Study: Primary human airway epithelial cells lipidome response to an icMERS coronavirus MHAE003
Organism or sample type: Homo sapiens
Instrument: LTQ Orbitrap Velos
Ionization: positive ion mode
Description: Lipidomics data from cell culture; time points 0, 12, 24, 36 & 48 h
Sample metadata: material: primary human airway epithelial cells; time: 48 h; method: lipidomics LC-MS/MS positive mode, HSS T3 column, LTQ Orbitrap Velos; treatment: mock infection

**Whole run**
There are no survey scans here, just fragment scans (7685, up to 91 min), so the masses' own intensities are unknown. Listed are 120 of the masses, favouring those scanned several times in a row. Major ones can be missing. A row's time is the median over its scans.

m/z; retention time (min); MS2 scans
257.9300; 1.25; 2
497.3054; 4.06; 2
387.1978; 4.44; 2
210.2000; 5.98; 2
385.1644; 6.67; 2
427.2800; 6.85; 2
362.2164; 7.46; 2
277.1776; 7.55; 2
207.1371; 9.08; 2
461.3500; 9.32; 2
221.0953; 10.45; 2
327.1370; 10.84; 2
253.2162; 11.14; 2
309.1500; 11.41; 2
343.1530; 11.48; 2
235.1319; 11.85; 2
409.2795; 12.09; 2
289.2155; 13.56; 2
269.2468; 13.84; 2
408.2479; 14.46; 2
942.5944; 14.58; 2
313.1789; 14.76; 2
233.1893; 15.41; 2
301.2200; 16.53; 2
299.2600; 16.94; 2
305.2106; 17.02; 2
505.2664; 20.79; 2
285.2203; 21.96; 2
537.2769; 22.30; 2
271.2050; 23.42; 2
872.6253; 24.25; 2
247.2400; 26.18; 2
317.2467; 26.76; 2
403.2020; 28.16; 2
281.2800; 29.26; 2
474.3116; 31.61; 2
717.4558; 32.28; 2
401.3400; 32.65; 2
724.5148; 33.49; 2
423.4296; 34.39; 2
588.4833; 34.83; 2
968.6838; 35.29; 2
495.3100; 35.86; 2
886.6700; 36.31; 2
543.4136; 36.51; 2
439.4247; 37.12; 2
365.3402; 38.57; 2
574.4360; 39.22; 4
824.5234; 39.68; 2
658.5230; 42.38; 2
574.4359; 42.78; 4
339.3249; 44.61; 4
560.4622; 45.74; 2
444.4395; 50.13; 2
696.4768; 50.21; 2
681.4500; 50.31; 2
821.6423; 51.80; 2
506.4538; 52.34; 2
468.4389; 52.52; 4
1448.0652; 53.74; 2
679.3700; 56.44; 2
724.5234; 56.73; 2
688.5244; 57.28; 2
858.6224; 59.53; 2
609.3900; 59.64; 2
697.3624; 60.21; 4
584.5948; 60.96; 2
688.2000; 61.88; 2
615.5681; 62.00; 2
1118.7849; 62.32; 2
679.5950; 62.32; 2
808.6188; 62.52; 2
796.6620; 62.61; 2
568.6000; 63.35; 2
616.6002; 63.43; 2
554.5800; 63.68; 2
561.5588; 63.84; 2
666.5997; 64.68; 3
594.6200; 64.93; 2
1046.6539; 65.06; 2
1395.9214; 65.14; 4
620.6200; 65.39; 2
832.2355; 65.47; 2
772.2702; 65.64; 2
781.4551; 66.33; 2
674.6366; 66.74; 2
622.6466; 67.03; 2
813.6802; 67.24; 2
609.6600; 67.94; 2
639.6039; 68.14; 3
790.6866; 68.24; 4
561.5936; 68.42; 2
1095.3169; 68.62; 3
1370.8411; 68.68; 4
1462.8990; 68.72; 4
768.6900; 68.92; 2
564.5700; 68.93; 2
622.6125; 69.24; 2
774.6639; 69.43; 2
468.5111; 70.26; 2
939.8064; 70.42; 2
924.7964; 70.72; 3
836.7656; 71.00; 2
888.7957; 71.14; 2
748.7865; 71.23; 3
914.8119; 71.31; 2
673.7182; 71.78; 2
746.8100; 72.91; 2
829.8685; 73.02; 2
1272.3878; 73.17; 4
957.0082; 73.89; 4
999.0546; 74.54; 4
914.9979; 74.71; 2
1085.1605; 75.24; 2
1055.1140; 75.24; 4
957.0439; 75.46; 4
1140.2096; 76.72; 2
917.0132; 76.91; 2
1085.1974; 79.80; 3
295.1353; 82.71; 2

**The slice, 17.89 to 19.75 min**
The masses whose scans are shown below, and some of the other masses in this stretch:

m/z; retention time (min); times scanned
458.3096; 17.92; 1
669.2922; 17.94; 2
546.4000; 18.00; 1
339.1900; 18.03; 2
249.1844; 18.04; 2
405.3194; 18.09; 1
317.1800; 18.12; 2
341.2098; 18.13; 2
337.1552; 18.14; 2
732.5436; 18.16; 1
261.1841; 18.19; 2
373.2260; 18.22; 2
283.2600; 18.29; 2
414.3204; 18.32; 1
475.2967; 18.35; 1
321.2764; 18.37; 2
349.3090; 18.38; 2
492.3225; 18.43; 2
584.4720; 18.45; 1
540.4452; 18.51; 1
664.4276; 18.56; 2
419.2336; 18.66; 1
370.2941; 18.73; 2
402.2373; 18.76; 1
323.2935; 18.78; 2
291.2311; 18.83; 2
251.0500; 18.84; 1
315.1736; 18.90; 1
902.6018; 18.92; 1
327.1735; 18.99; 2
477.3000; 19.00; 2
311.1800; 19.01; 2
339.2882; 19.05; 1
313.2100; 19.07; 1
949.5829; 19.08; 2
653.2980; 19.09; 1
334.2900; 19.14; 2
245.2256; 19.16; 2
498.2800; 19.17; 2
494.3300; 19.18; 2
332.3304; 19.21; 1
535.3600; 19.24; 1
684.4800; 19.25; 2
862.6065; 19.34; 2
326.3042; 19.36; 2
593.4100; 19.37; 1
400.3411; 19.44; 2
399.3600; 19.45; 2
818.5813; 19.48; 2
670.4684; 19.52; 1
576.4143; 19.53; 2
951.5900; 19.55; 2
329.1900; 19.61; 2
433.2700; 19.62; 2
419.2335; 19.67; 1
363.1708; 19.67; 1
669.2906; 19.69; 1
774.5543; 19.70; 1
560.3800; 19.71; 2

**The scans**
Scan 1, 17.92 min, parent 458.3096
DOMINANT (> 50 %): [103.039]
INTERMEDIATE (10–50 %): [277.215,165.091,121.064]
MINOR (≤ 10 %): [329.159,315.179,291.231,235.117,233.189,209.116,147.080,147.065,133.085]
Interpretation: Likely formula C24H40O7 ([M+NH4]+, ion C24H44NO7+).
Annotated peaks: 103.039: C4H7O3+; 121.064: C8H9O+; 147.080: C10H11O+; 165.091: C10H13O2+; 209.116: C12H17O3+; 233.189: C16H25O+; 277.215: C18H29O2+; 315.179: C16H27O6+; 329.159: C16H25O7+
Ranked candidates for C24H40O7 [M+NH4]+: CCCCCC(C)(C)c1ccc(OCCOCCOCCOCCOCC(=O)O)cc1 (20%); CC(C)(C)CC(C)(C)c1ccc(OCCOCCOCCOCCOCC(=O)O)cc1 (in silico) (16%); not listed (64%)

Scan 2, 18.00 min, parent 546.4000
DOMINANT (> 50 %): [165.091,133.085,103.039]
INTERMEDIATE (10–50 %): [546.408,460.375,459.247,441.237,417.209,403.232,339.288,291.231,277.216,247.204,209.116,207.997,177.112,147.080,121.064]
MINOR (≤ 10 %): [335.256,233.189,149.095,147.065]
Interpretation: Likely formula C29H52O8 ([M+NH4]+, ion C29H56NO8+).
Annotated peaks: 103.039: C4H7O3+; 121.064: C8H9O+; 147.065: C6H11O4+; 147.080: C10H11O+; 149.095: C10H13O+; 165.091: C10H13O2+; 209.116: C12H17O3+; 233.189: C16H25O+; 247.204: C17H27O+; 277.216: C18H29O2+; 291.231: C19H31O2+; 339.288: C21H39O3+; 403.232: C20H35O8+
Ranked candidates for C29H52O8 [M+NH4]+: CCCCCCCCCc1ccc(OCCOCCOCCOCCOCCOCCOCCO)cc1 (19%); CCCCCCC(C)(C)c1ccc(OCCOCCOCCOCCOCCOCCOCCO)cc1 (7%); not listed (74%)

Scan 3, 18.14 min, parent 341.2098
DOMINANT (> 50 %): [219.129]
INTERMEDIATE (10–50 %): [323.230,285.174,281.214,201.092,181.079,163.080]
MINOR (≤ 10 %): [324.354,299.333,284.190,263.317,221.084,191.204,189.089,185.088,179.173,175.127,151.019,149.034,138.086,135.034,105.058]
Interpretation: Ion formula C22H29O3+; adduct and structure open. This scan alone may not settle the call. Much of the strong signal is not assigned to this ion.

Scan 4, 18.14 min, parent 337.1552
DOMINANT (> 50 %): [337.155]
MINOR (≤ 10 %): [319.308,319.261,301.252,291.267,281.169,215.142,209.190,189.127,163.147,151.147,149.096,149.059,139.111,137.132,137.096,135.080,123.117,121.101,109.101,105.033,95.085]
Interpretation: Tentative composition C23H22NaO+. This ion alone may not settle the call.
Annotated peaks: 95.085: C7H11+; 105.033: C7H5O+; 109.101: C8H13+; 121.101: C9H13+; 123.117: C9H15+; 135.080: C9H11O+; 137.096: C9H13O+; 139.111: C9H15O+; 149.096: C10H13O+; 189.127: C13H17O+; 215.142: C15H19O+; 337.155: C23H22NaO+ precursor

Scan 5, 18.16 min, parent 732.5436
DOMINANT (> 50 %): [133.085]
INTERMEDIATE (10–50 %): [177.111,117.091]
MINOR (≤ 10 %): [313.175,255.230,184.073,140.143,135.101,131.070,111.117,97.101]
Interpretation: Tentatively CCCCCCCCCCCCOCCOCCOCCOCCOCCOCCOCCOCCOCCOCCOCCOCCO or a related isomer (C36H74O13, [M+NH4]+).
Annotated peaks: 97.101: C7H13+; 111.117: C8H15+; 117.091: C6H13O2+; 131.070: C6H11O3+; 133.085: C6H13O3+; 177.111: C8H17O4+

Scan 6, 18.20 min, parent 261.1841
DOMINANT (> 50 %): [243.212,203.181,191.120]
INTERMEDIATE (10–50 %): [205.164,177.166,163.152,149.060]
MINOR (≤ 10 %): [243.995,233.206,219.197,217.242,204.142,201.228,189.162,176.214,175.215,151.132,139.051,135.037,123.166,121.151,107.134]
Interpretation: Ion formula C17H25O2+; adduct and structure open. This scan alone may not settle the call. Much of the strong signal is not assigned to this ion.

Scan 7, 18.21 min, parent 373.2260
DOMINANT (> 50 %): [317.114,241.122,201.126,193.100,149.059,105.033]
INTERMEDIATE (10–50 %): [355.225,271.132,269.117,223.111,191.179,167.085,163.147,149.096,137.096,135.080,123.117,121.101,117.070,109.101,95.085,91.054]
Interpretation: Small ions: 163.147 C12H19+, 149.096 C10H13O+, 123.117 C9H15+, 121.101 C9H13+, 117.070 C9H9+, 109.101 C8H13+, 95.085 C7H11+, 91.054 C7H7+.

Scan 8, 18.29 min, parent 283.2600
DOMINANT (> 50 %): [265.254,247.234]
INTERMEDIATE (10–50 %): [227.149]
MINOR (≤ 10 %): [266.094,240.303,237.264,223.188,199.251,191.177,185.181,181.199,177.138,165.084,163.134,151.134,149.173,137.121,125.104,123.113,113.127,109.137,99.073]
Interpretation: Tentative composition C18H35O2+. This scan alone may not settle the call.

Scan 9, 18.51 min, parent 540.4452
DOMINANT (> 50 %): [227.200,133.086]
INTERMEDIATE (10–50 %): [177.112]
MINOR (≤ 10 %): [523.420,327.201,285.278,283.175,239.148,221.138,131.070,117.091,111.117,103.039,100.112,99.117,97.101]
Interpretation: Small ions: 103.039 C4H7O3+.

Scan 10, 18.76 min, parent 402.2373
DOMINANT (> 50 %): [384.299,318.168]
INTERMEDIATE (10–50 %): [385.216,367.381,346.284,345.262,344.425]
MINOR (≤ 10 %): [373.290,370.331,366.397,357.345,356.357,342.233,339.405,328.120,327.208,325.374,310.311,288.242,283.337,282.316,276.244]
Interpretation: Tentative composition C22H32N3O4+.

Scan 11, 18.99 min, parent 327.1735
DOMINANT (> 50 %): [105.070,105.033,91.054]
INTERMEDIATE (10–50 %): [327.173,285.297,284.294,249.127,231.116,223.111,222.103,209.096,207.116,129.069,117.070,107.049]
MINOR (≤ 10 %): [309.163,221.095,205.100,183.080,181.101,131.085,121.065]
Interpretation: Neutral losses: C6H6 to 249.127. Candidate ion formulas, none certain: C24H23O+, score 0.86. Assuming C24H23O+: peaks explained: 309.163 C24H21+, 249.127 C18H17O+, 231.116 C18H15+, 223.111 C16H15O+, 221.095 C16H13O+, 209.096 C15H13O+, 207.116 C16H15+, 205.100 C16H13+, 183.080 C13H11O+, 181.101 C14H13+, 131.085 C10H11+, 129.069 C10H9+, 121.065 C8H9O+, 117.070 C9H9+, 107.049 C7H7O+, 105.070 C8H9+, 105.033 C7H5O+, 91.054 C7H7+.

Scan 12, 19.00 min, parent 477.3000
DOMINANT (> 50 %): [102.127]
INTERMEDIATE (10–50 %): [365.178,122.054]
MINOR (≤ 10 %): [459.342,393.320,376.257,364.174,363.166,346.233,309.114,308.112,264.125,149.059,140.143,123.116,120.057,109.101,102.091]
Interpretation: Small ions: 123.116 C9H15+, 102.127 C6H16N+.

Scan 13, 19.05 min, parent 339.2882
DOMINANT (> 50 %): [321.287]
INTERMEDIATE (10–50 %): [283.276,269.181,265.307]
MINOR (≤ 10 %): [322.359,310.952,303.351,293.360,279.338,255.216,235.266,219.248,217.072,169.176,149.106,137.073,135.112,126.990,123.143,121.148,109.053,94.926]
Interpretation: Tentative composition C21H39O3+. This scan alone may not settle the call. Much of the strong signal is not assigned to this ion.

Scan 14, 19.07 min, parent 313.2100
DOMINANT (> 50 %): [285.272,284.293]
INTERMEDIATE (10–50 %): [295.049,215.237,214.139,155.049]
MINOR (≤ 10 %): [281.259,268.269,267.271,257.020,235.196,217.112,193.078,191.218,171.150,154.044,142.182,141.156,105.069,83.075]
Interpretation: Tentative composition C19H30NaO2+. This ion alone may not settle the call. Much of the strong signal is not assigned to this ion.

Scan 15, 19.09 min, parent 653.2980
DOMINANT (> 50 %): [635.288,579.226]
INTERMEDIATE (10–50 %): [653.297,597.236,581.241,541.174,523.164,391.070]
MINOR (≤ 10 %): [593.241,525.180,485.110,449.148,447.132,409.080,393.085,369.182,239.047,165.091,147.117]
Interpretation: Neutral losses: H2O to 635.288, C4H8 to 597.236. Candidate ion formulas, none certain: C29H49O16+, score 0.83; C42H41N2O5+, score 0.11. Top candidate: [M+H]+ of C29H48O16. Assuming C29H49O16+: peaks explained: 635.288 C29H47O15+, 597.236 C25H41O16+, 581.241 C25H41O15+, 579.226 C25H39O15+, 541.174 C21H33O16+, 525.180 C21H33O15+, 523.164 C21H31O15+, 447.132 C15H27O15+, 393.085 C11H21O15+, 391.070 C11H19O15+, 165.091 C10H13O2+.

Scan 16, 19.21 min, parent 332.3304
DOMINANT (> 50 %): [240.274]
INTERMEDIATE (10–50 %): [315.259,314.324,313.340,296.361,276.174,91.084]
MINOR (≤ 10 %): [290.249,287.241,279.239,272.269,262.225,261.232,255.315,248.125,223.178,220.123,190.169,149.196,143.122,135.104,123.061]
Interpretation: Tentative composition C23H42N+.

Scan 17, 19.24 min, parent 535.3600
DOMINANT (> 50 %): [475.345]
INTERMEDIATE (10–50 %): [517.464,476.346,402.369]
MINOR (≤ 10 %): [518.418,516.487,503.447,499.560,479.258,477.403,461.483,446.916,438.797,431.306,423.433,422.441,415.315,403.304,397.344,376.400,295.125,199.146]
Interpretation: Tentative composition C31H51O7+.

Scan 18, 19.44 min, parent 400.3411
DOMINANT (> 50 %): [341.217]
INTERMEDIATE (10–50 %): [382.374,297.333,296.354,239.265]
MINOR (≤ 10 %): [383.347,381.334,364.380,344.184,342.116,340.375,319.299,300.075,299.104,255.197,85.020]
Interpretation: Tentative composition C23H46NO4+. Much of the strong signal is not assigned to this ion.

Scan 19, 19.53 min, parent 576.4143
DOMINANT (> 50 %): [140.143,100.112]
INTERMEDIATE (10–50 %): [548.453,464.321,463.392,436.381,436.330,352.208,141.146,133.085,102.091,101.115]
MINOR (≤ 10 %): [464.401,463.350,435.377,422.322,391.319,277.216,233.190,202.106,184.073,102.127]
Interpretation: Small ions: 140.143 C9H18N+, 102.127 C6H16N+, 100.112 C6H14N+.

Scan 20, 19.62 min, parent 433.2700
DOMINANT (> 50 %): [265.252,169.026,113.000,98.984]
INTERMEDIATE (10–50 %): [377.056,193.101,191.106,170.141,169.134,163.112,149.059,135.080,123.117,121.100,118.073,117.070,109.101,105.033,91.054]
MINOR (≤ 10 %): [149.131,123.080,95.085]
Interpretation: Small ions: 169.134 C9H17N2O+, 163.112 C11H15O+, 123.117 C9H15+, 121.100 C9H13+, 117.070 C9H9+, 109.101 C8H13+, 95.085 C7H11+, 91.054 C7H7+.

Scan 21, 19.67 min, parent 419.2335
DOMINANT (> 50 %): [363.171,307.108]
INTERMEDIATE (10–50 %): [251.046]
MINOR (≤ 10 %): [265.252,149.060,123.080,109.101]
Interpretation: Tentatively CC(C)(C)c1ccc(OP(=O)(O)Oc2ccccc2C(C)(C)C)c(C(C)(C)C)c1 or a related isomer (C24H35O4P, [M+H]+).
Annotated peaks: 251.046: C12H12O4P+; 307.108: C16H20O4P+; 363.171: C20H28O4P+ (C4H8 lost)
Ranked candidates for C24H35O4P [M+H]+: CC(C)(C)c1ccc(OP(=O)(O)Oc2ccccc2C(C)(C)C)c(C(C)(C)C)c1 (11%); CC(C)(C)c1ccc(OP(=O)(O)Oc2ccc(C(C)(C)C)cc2C(C)(C)C)cc1 (in silico) (5%); not listed (84%)

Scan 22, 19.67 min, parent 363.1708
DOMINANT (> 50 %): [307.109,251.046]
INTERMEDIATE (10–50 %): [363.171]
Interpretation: Likely formula C20H27O4P ([M+H]+, ion C20H28O4P+).
Annotated peaks: 251.046: C12H12O4P+; 307.109: C16H20O4P+ (C4H8 lost); 363.171: C20H28O4P+ precursor
Ranked candidates for C20H27O4P [M+H]+: bis(4-tert-butylphenyl) hydrogen phosphate, CC(C)(C)c1ccc(OP(=O)(O)Oc2ccc(C(C)(C)C)cc2)cc1 (28%); bis(2-tert-butylphenyl) hydrogen phosphate, CC(C)(C)c1ccccc1OP(=O)(O)Oc1ccccc1C(C)(C)C (8%); not listed (64%)

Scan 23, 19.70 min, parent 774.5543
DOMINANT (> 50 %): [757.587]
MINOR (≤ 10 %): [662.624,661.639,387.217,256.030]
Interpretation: Ion formula C38H80NO14+; adduct and structure open. This scan alone may not settle the call. Much of the strong signal is not assigned to this ion.

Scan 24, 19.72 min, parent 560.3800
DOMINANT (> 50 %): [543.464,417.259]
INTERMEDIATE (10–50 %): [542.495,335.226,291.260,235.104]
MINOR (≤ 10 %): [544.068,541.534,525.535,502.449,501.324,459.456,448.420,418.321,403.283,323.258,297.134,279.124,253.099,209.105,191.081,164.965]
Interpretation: Tentative composition C29H54NO9+. This scan alone may not settle the call. Much of the strong signal is not assigned to this ion.

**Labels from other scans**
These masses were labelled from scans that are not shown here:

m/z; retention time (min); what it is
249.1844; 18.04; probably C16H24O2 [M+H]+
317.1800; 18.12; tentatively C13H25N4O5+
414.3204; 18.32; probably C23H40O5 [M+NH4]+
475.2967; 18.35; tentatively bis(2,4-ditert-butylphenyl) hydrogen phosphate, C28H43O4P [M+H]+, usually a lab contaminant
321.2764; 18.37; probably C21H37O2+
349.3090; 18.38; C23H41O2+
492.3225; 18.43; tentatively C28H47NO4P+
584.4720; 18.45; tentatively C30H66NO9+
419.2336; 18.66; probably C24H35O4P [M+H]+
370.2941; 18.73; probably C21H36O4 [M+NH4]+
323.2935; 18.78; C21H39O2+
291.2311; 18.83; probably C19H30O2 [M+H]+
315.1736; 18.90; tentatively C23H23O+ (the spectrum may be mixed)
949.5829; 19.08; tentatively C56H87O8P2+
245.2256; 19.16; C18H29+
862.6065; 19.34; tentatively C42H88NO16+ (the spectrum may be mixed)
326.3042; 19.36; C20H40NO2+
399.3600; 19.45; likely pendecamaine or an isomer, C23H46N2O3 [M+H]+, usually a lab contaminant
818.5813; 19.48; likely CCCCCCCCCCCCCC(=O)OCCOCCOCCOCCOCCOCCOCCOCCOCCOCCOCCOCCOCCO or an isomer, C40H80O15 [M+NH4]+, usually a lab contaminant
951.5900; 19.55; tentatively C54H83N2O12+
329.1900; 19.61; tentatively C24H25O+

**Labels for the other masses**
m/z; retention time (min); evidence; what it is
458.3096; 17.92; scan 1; probably C24H40O7 [M+NH4]+
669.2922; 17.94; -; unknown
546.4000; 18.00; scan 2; probably C29H52O8 [M+NH4]+
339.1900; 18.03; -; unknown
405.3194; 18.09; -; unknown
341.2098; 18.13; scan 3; probably C22H29O3+ (the spectrum may be mixed)
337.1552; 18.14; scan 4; tentatively C23H22NaO+
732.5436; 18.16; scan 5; tentatively CCCCCCCCCCCCOCCOCCOCCOCCOCCOCCOCCOCCOCCOCCOCCOCCO or an isomer, C36H74O13 [M+NH4]+, usually a lab contaminant
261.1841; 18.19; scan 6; probably C17H25O2+ (the spectrum may be mixed)
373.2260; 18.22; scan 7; unknown
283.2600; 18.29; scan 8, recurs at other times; tentatively C18H35O2+ (perhaps background, or a peak's tail)
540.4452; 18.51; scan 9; unknown
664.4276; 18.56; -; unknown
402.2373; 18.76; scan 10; tentatively C22H32N3O4+
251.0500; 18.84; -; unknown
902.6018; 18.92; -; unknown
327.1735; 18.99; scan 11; unknown
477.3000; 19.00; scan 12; unknown
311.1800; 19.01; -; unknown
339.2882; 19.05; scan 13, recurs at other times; tentatively C21H39O3+ (the spectrum may be mixed) (perhaps background, or a peak's tail)
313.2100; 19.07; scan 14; tentatively C19H30NaO2+ (the spectrum may be mixed)
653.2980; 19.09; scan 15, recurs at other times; unknown (perhaps background, or a peak's tail)
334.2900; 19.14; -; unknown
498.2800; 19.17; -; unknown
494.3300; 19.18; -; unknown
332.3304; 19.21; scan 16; tentatively C23H42N+
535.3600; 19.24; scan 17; tentatively C31H51O7+
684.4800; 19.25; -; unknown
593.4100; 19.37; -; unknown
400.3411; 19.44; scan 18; tentatively C23H46NO4+ (the spectrum may be mixed)
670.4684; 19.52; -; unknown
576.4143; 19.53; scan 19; unknown
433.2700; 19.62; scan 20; unknown
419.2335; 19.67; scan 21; tentatively CC(C)(C)c1ccc(OP(=O)(O)Oc2ccccc2C(C)(C)C)c(C(C)(C)C)c1 or an isomer, C24H35O4P [M+H]+, usually a lab contaminant
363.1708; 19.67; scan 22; probably C20H27O4P [M+H]+
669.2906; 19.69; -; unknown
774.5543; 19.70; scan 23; probably C38H80NO14+ (the spectrum may be mixed)
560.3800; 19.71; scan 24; tentatively C29H54NO9+ (the spectrum may be mixed)